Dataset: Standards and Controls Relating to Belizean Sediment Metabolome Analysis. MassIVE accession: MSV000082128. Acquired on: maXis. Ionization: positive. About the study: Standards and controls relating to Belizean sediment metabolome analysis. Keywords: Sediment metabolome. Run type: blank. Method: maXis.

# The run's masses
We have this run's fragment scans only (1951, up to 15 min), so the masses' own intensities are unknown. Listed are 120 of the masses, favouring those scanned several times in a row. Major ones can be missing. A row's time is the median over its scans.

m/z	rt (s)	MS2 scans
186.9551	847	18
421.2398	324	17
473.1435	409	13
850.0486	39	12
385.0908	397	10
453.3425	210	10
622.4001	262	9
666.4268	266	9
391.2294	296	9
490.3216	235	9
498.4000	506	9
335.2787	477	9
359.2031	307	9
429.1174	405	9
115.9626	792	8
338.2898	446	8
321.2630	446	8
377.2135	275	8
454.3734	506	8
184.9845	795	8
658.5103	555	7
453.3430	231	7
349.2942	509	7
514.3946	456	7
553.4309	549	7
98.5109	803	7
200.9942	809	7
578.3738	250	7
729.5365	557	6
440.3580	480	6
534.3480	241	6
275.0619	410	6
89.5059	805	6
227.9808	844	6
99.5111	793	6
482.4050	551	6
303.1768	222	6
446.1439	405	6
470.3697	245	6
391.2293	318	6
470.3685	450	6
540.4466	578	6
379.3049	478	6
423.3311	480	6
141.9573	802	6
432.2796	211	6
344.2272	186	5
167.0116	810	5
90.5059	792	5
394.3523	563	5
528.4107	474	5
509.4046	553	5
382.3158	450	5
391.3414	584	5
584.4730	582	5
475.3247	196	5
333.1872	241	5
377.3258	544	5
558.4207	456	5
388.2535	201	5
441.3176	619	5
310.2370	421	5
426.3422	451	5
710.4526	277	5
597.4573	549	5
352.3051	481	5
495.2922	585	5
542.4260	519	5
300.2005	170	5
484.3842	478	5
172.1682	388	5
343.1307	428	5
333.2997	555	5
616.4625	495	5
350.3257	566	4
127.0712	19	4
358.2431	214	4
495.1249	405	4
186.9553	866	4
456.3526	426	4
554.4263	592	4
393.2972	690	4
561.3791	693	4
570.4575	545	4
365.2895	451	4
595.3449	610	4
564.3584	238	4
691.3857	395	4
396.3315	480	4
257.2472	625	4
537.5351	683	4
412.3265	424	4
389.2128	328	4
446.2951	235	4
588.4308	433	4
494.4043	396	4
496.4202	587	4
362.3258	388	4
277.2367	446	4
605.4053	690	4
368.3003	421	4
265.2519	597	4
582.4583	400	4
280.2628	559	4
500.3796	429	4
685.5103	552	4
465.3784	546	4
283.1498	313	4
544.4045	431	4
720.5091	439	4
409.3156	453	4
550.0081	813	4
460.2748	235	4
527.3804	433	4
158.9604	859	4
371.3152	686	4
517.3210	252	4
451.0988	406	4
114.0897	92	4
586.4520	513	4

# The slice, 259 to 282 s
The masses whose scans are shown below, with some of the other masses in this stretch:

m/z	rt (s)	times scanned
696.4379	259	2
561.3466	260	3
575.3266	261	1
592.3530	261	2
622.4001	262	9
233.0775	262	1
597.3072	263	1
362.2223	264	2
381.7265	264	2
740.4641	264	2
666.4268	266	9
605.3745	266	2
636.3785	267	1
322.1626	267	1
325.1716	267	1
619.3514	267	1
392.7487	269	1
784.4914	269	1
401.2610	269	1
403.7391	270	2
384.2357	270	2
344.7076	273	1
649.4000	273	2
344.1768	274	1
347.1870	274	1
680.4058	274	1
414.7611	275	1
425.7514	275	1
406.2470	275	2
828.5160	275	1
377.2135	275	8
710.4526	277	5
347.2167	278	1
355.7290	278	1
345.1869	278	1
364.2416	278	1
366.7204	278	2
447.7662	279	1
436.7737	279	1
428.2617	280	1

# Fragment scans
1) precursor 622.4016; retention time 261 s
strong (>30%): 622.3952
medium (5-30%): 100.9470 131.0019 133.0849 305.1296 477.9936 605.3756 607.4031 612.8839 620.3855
Tentative composition C27H60NO14+. This scan alone may not settle the call.

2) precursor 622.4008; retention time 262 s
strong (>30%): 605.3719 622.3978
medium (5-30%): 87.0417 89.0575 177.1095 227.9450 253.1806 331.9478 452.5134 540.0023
Tentative composition C27H60NO14+. This scan alone may not settle the call.

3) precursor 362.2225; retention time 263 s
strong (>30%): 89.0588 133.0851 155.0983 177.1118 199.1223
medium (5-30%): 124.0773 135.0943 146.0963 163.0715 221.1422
Fragments with one fitting formula: 133.0851 C6H13O3+, 89.0588 C4H9O2+. No confident formula. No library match.

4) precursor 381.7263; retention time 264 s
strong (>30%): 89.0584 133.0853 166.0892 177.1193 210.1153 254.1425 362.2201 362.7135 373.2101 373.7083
Fragments with one fitting formula: 133.0853 C6H13O3+, 89.0584 C4H9O2+. No confident formula. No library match.

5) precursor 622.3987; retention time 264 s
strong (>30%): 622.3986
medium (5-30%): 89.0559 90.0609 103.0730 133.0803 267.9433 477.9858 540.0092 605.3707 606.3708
Tentative composition C27H60NO14+.

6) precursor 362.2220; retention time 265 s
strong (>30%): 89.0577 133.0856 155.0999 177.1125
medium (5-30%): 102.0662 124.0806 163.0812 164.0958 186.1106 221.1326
Fragments with one fitting formula: 133.0856 C6H13O3+. No confident formula. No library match.

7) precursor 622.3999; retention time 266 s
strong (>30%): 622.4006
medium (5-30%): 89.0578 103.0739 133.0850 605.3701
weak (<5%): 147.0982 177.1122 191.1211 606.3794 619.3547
Neutral losses: NH3 to 605.3701. Fragments with one fitting formula: 133.0850 C6H13O3+. No confident formula. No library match.

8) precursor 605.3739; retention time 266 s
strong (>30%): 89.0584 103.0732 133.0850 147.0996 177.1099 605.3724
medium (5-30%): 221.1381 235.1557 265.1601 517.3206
Tentative composition C27H57O14+. This ion alone may not settle the call. (p = 0.75).
Fragment ions:
- m/z 605.3724 C27H57O14+ precursor
- m/z 147.0996 C7H15O3+
- m/z 133.0850 C6H13O3+
- m/z 89.0584 C4H9O2+

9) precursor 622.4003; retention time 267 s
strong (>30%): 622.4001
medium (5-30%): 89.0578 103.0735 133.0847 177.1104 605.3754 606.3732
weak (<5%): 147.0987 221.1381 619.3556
Tentative composition C27H60NO14+. This scan alone may not settle the call.

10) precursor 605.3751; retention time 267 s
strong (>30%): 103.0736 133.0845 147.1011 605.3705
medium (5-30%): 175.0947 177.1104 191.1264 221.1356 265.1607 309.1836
Tentative composition C27H57O14+. This ion alone may not settle the call. (p = 0.65).
Fragment ions:
- m/z 605.3705 C27H57O14+ precursor
- m/z 309.1836 C21H25O2+
- m/z 191.1264 C9H19O4+
- m/z 175.0947 C8H15O4+
- m/z 147.1011 C7H15O3+
- m/z 133.0845 C6H13O3+

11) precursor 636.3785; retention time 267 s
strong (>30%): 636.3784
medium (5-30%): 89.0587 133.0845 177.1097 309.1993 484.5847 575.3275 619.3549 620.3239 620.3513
Tentative composition C27H58NO15+. The call may need more than this one scan.

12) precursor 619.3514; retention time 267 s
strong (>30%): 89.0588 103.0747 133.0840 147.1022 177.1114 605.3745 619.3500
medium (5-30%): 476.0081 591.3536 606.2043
Neutral losses: CO to 591.3536. Fragments with one fitting formula: 103.0747 C5H11O2+, 89.0588 C4H9O2+. No confident formula. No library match.

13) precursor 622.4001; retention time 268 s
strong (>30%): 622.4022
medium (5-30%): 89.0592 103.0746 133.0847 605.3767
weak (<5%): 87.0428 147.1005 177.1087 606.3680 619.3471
Fragments with one fitting formula: 147.1005 C7H15O3+, 133.0847 C6H13O3+, 103.0746 C5H11O2+, 89.0592 C4H9O2+, 87.0428 C4H7O2+. No confident formula. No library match.

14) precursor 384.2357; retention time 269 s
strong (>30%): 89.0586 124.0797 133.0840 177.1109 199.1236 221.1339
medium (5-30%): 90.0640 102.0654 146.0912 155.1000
Fragments with one fitting formula: 146.0912 C5H12N3O2+, 102.0654 C3H8N3O+, 89.0586 C4H9O2+. No confident formula. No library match.

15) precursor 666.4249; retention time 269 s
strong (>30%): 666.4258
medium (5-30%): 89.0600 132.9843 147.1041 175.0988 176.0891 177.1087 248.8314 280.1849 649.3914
Tentative composition C29H64NO15+. This scan alone may not settle the call.

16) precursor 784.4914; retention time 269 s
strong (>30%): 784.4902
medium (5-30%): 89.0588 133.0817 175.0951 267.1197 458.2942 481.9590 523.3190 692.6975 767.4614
Neutral losses: NH3 to 767.4614. Fragments with one fitting formula: 89.0588 C4H9O2+. No confident formula. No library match.

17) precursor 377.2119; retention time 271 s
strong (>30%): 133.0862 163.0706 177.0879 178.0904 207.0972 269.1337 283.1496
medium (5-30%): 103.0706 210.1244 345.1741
[M+H]+ of C14H28N6O6, probably COCN(CO)c1nc(N(COC)COC)nc(N(COC)COC)n1. (p = 0.73). Likely class: Organonitrogen compounds. This scan alone may not settle the call.
Candidates for C14H28N6O6 [M+H]+, with the chance of each:
- COCN(CO)c1nc(N(COC)COC)nc(N(COC)COC)n1, p=0.73
- COCN(COC)c1nc(N(COC)COC)nc(N(COC)OC)n1, p=0.05
- none of these, p=0.22
Fragment ions:
- m/z 283.1496 C11H19N6O3+
- m/z 207.0972 C8H11N6O+
- m/z 177.0879 C7H9N6+

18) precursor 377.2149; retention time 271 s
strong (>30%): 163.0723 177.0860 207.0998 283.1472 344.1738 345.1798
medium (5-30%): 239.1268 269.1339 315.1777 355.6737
[M+H]+ of C14H28N6O6, probably COCN(CO)c1nc(N(COC)COC)nc(N(COC)COC)n1. (p = 0.81).
Candidates for C14H28N6O6 [M+H]+, with the chance of each:
- COCN(CO)c1nc(N(COC)COC)nc(N(COC)COC)n1, p=0.81
- none of these, p=0.19
Fragment ions:
- m/z 269.1339 C12H19N3O4+•
- m/z 177.0860 C6H13N2O4+
- m/z 163.0723 C6H7N6+

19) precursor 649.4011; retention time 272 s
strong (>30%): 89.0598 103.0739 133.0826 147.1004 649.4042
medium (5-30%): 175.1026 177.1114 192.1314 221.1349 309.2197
Fragments with one fitting formula: 147.1004 C7H15O3+. No confident formula. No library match.

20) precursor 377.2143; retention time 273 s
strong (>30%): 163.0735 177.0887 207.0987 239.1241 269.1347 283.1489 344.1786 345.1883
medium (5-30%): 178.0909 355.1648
[M+H]+ of C14H28N6O6, probably COCN(CO)c1nc(N(COC)COC)nc(N(COC)COC)n1. (p = 0.72). Likely class: Organonitrogen compounds.
Candidates for C14H28N6O6 [M+H]+, with the chance of each:
- COCN(CO)c1nc(N(COC)COC)nc(N(COC)COC)n1, p=0.72
- COCN(COC)c1nc(N(COC)COC)nc(N(COC)OC)n1, p=0.05
- none of these, p=0.23
Fragment ions:
- m/z 344.1786 C13H24N6O5+•
- m/z 283.1489 C11H19N6O3+
- m/z 269.1347 C12H19N3O4+•
- m/z 239.1241 C11H17N3O3+•
- m/z 207.0987 C10H13N3O2+•
- m/z 177.0887 C9H11N3O+•
- m/z 163.0735 C10H11O2+

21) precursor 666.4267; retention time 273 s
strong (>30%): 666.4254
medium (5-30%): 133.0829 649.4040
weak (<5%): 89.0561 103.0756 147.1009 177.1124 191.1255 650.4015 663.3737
Ion C29H64NO15+, likely [M+NH4]+ of C29H60O15; structure open.

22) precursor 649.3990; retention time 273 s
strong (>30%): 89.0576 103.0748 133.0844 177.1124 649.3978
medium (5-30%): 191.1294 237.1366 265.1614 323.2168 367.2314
Tentative composition C29H61O15+. This scan alone may not settle the call.

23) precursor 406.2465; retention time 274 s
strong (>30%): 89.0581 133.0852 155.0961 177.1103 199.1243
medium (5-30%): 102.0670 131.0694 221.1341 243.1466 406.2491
Fragments with one fitting formula: 133.0852 C6H13O3+, 131.0694 C6H11O3+. No confident formula. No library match.

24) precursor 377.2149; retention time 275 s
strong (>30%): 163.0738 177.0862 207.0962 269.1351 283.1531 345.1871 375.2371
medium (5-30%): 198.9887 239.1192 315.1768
[M+H]+ of C14H28N6O6; best candidate, uncertain: COCN(CO)c1nc(N(COC)COC)nc(N(COC)COC)n1. (p = 0.63).
Candidates for C14H28N6O6 [M+H]+, with the chance of each:
- COCN(CO)c1nc(N(COC)COC)nc(N(COC)COC)n1, p=0.63
- none of these, p=0.37
Fragment ions:
- m/z 345.1871 C13H25N6O5+ loss of CH4O
- m/z 269.1351 C12H19N3O4+•
- m/z 207.0962 C7H15N2O5+
- m/z 163.0738 C10H11O2+

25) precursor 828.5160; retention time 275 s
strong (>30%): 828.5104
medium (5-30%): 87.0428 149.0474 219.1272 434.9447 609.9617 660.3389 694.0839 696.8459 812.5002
Fragments with one fitting formula: 87.0428 C4H7O2+. No confident formula. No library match.

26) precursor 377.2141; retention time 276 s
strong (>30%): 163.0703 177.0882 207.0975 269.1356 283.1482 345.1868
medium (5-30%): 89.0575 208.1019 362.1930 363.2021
[M+H]+ of C14H28N6O6, probably COCN(CO)c1nc(N(COC)COC)nc(N(COC)COC)n1. (p = 0.73). Likely class: Organonitrogen compounds.
Candidates for C14H28N6O6 [M+H]+, with the chance of each:
- COCN(CO)c1nc(N(COC)COC)nc(N(COC)COC)n1, p=0.73
- COCN(COC)c1nc(N(COC)COC)nc(N(COC)OC)n1, p=0.05
- none of these, p=0.22
Fragment ions:
- m/z 345.1868 C13H25N6O5+ loss of CH4O
- m/z 283.1482 C11H19N6O3+
- m/z 269.1356 C12H19N3O4+•
- m/z 207.0975 C8H11N6O+
- m/z 177.0882 C9H11N3O+•
- m/z 163.0703 C5H11N2O4+

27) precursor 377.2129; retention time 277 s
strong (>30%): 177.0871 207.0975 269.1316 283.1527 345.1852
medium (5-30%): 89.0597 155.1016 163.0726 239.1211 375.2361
[M+H]+ of C14H28N6O6, probably COCN(CO)c1nc(N(COC)COC)nc(N(COC)COC)n1. (p = 0.75).
Candidates for C14H28N6O6 [M+H]+, with the chance of each:
- COCN(CO)c1nc(N(COC)COC)nc(N(COC)COC)n1, p=0.75
- COCN(COC)c1nc(N(COC)COC)nc(N(COC)OC)n1, p=0.05
- none of these, p=0.20
Fragment ions:
- m/z 345.1852 C13H25N6O5+ loss of CH4O
- m/z 207.0975 C8H11N6O+
- m/z 177.0871 C7H9N6+
- m/z 163.0726 C8H9N3O+•
- m/z 89.0597 C4H9O2+

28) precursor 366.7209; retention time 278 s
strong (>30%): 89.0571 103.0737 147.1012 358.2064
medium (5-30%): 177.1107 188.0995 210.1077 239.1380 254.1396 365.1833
Fragments with one fitting formula: 147.1012 C7H15O3+. No confident formula. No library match.

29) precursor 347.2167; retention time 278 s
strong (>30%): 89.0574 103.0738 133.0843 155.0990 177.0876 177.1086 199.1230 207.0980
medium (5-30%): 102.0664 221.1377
Tentative composition C16H31N2O6+.

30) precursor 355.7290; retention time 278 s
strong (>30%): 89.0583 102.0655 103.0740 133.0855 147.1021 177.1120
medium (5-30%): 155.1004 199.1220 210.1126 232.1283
Fragments with one fitting formula: 133.0855 C6H13O3+, 102.0655 C3H8N3O+. No confident formula. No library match.

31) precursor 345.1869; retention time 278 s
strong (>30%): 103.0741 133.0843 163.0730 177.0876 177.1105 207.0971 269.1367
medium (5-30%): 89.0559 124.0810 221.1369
Tentative composition C13H25N6O5+. This ion alone may not settle the call. (p = 0.60).
Fragment ions:
- m/z 207.0971 C7H15N2O5+
- m/z 177.0876 C7H9N6+
- m/z 163.0730 C8H9N3O+•
- m/z 133.0843 C6H13O3+
- m/z 103.0741 C5H11O2+

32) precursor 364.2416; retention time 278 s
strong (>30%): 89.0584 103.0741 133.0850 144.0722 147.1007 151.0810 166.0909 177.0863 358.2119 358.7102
Fragments with one fitting formula: 147.1007 C7H15O3+, 133.0850 C6H13O3+, 89.0584 C4H9O2+. No confident formula. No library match.

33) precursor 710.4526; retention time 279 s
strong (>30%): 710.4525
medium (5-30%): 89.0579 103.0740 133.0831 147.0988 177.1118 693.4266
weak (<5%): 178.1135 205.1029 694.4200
Tentative composition C31H68NO16+. This scan alone may not settle the call.

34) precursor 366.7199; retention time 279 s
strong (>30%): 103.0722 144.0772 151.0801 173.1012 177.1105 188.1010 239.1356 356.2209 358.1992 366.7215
No confident formula. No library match.

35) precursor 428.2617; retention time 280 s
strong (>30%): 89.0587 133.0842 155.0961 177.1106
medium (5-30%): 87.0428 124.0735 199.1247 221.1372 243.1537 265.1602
Tentative composition C22H38NO7+. The call may need more than this one scan. (p = 0.55).
Fragment ions:
- m/z 221.1372 C10H21O5+
- m/z 133.0842 C6H13O3+
- m/z 89.0587 C4H9O2+
- m/z 87.0428 C4H7O2+

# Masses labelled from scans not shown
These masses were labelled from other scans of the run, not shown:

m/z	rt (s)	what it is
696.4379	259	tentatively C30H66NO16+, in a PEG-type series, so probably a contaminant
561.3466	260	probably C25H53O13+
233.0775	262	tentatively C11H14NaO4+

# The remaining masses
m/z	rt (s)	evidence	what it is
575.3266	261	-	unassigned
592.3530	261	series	probably an ethoxylated polymer, one of a series 44.026 Da apart in neutral mass
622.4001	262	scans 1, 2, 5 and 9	tentatively C27H60NO14+, in a PEG-type series, so probably a contaminant
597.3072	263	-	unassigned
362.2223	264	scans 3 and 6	unassigned
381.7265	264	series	probably an ethoxylated polymer, one of a series 44.026 Da apart in neutral mass
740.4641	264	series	probably an ethoxylated polymer, one of a series 44.026 Da apart in neutral mass
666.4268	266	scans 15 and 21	probably C29H60O15 [M+NH4]+, in a PEG-type series, so probably a contaminant
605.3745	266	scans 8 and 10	tentatively C27H57O14+
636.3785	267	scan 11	tentatively C27H58NO15+, in a PEG-type series, so probably a contaminant
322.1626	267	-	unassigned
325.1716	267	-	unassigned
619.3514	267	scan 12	unassigned
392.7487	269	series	probably an ethoxylated polymer, one of a series 44.026 Da apart in neutral mass
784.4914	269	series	probably an ethoxylated polymer, one of a series 44.026 Da apart in neutral mass
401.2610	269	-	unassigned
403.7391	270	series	probably an ethoxylated polymer, one of a series 44.026 Da apart in neutral mass
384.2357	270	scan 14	unassigned
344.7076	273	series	probably an ethoxylated polymer, one of a series 44.026 Da apart in neutral mass
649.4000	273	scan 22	tentatively C29H61O15+
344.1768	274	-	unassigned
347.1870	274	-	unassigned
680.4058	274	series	probably an ethoxylated polymer, one of a series 44.026 Da apart in neutral mass
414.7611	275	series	probably an ethoxylated polymer, one of a series 44.026 Da apart in neutral mass
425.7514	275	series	probably an ethoxylated polymer, one of a series 44.026 Da apart in neutral mass
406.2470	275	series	probably an ethoxylated polymer, one of a series 44.026 Da apart in neutral mass
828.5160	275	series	probably an ethoxylated polymer, one of a series 44.026 Da apart in neutral mass
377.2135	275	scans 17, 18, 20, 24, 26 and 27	likely COCN(CO)c1nc(N(COC)COC)nc(N(COC)COC)n1, C14H28N6O6 [M+H]+, usually a lab contaminant
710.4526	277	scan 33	tentatively C31H68NO16+, in a PEG-type series, so probably a contaminant
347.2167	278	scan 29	tentatively C16H31N2O6+
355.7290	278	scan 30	unassigned
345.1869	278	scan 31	tentatively C13H25N6O5+
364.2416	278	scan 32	unassigned
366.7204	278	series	probably an ethoxylated polymer, one of a series 44.026 Da apart in neutral mass
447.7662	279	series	probably an ethoxylated polymer, one of a series 44.026 Da apart in neutral mass
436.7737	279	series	probably an ethoxylated polymer, one of a series 44.026 Da apart in neutral mass
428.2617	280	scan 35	tentatively C22H38NO7+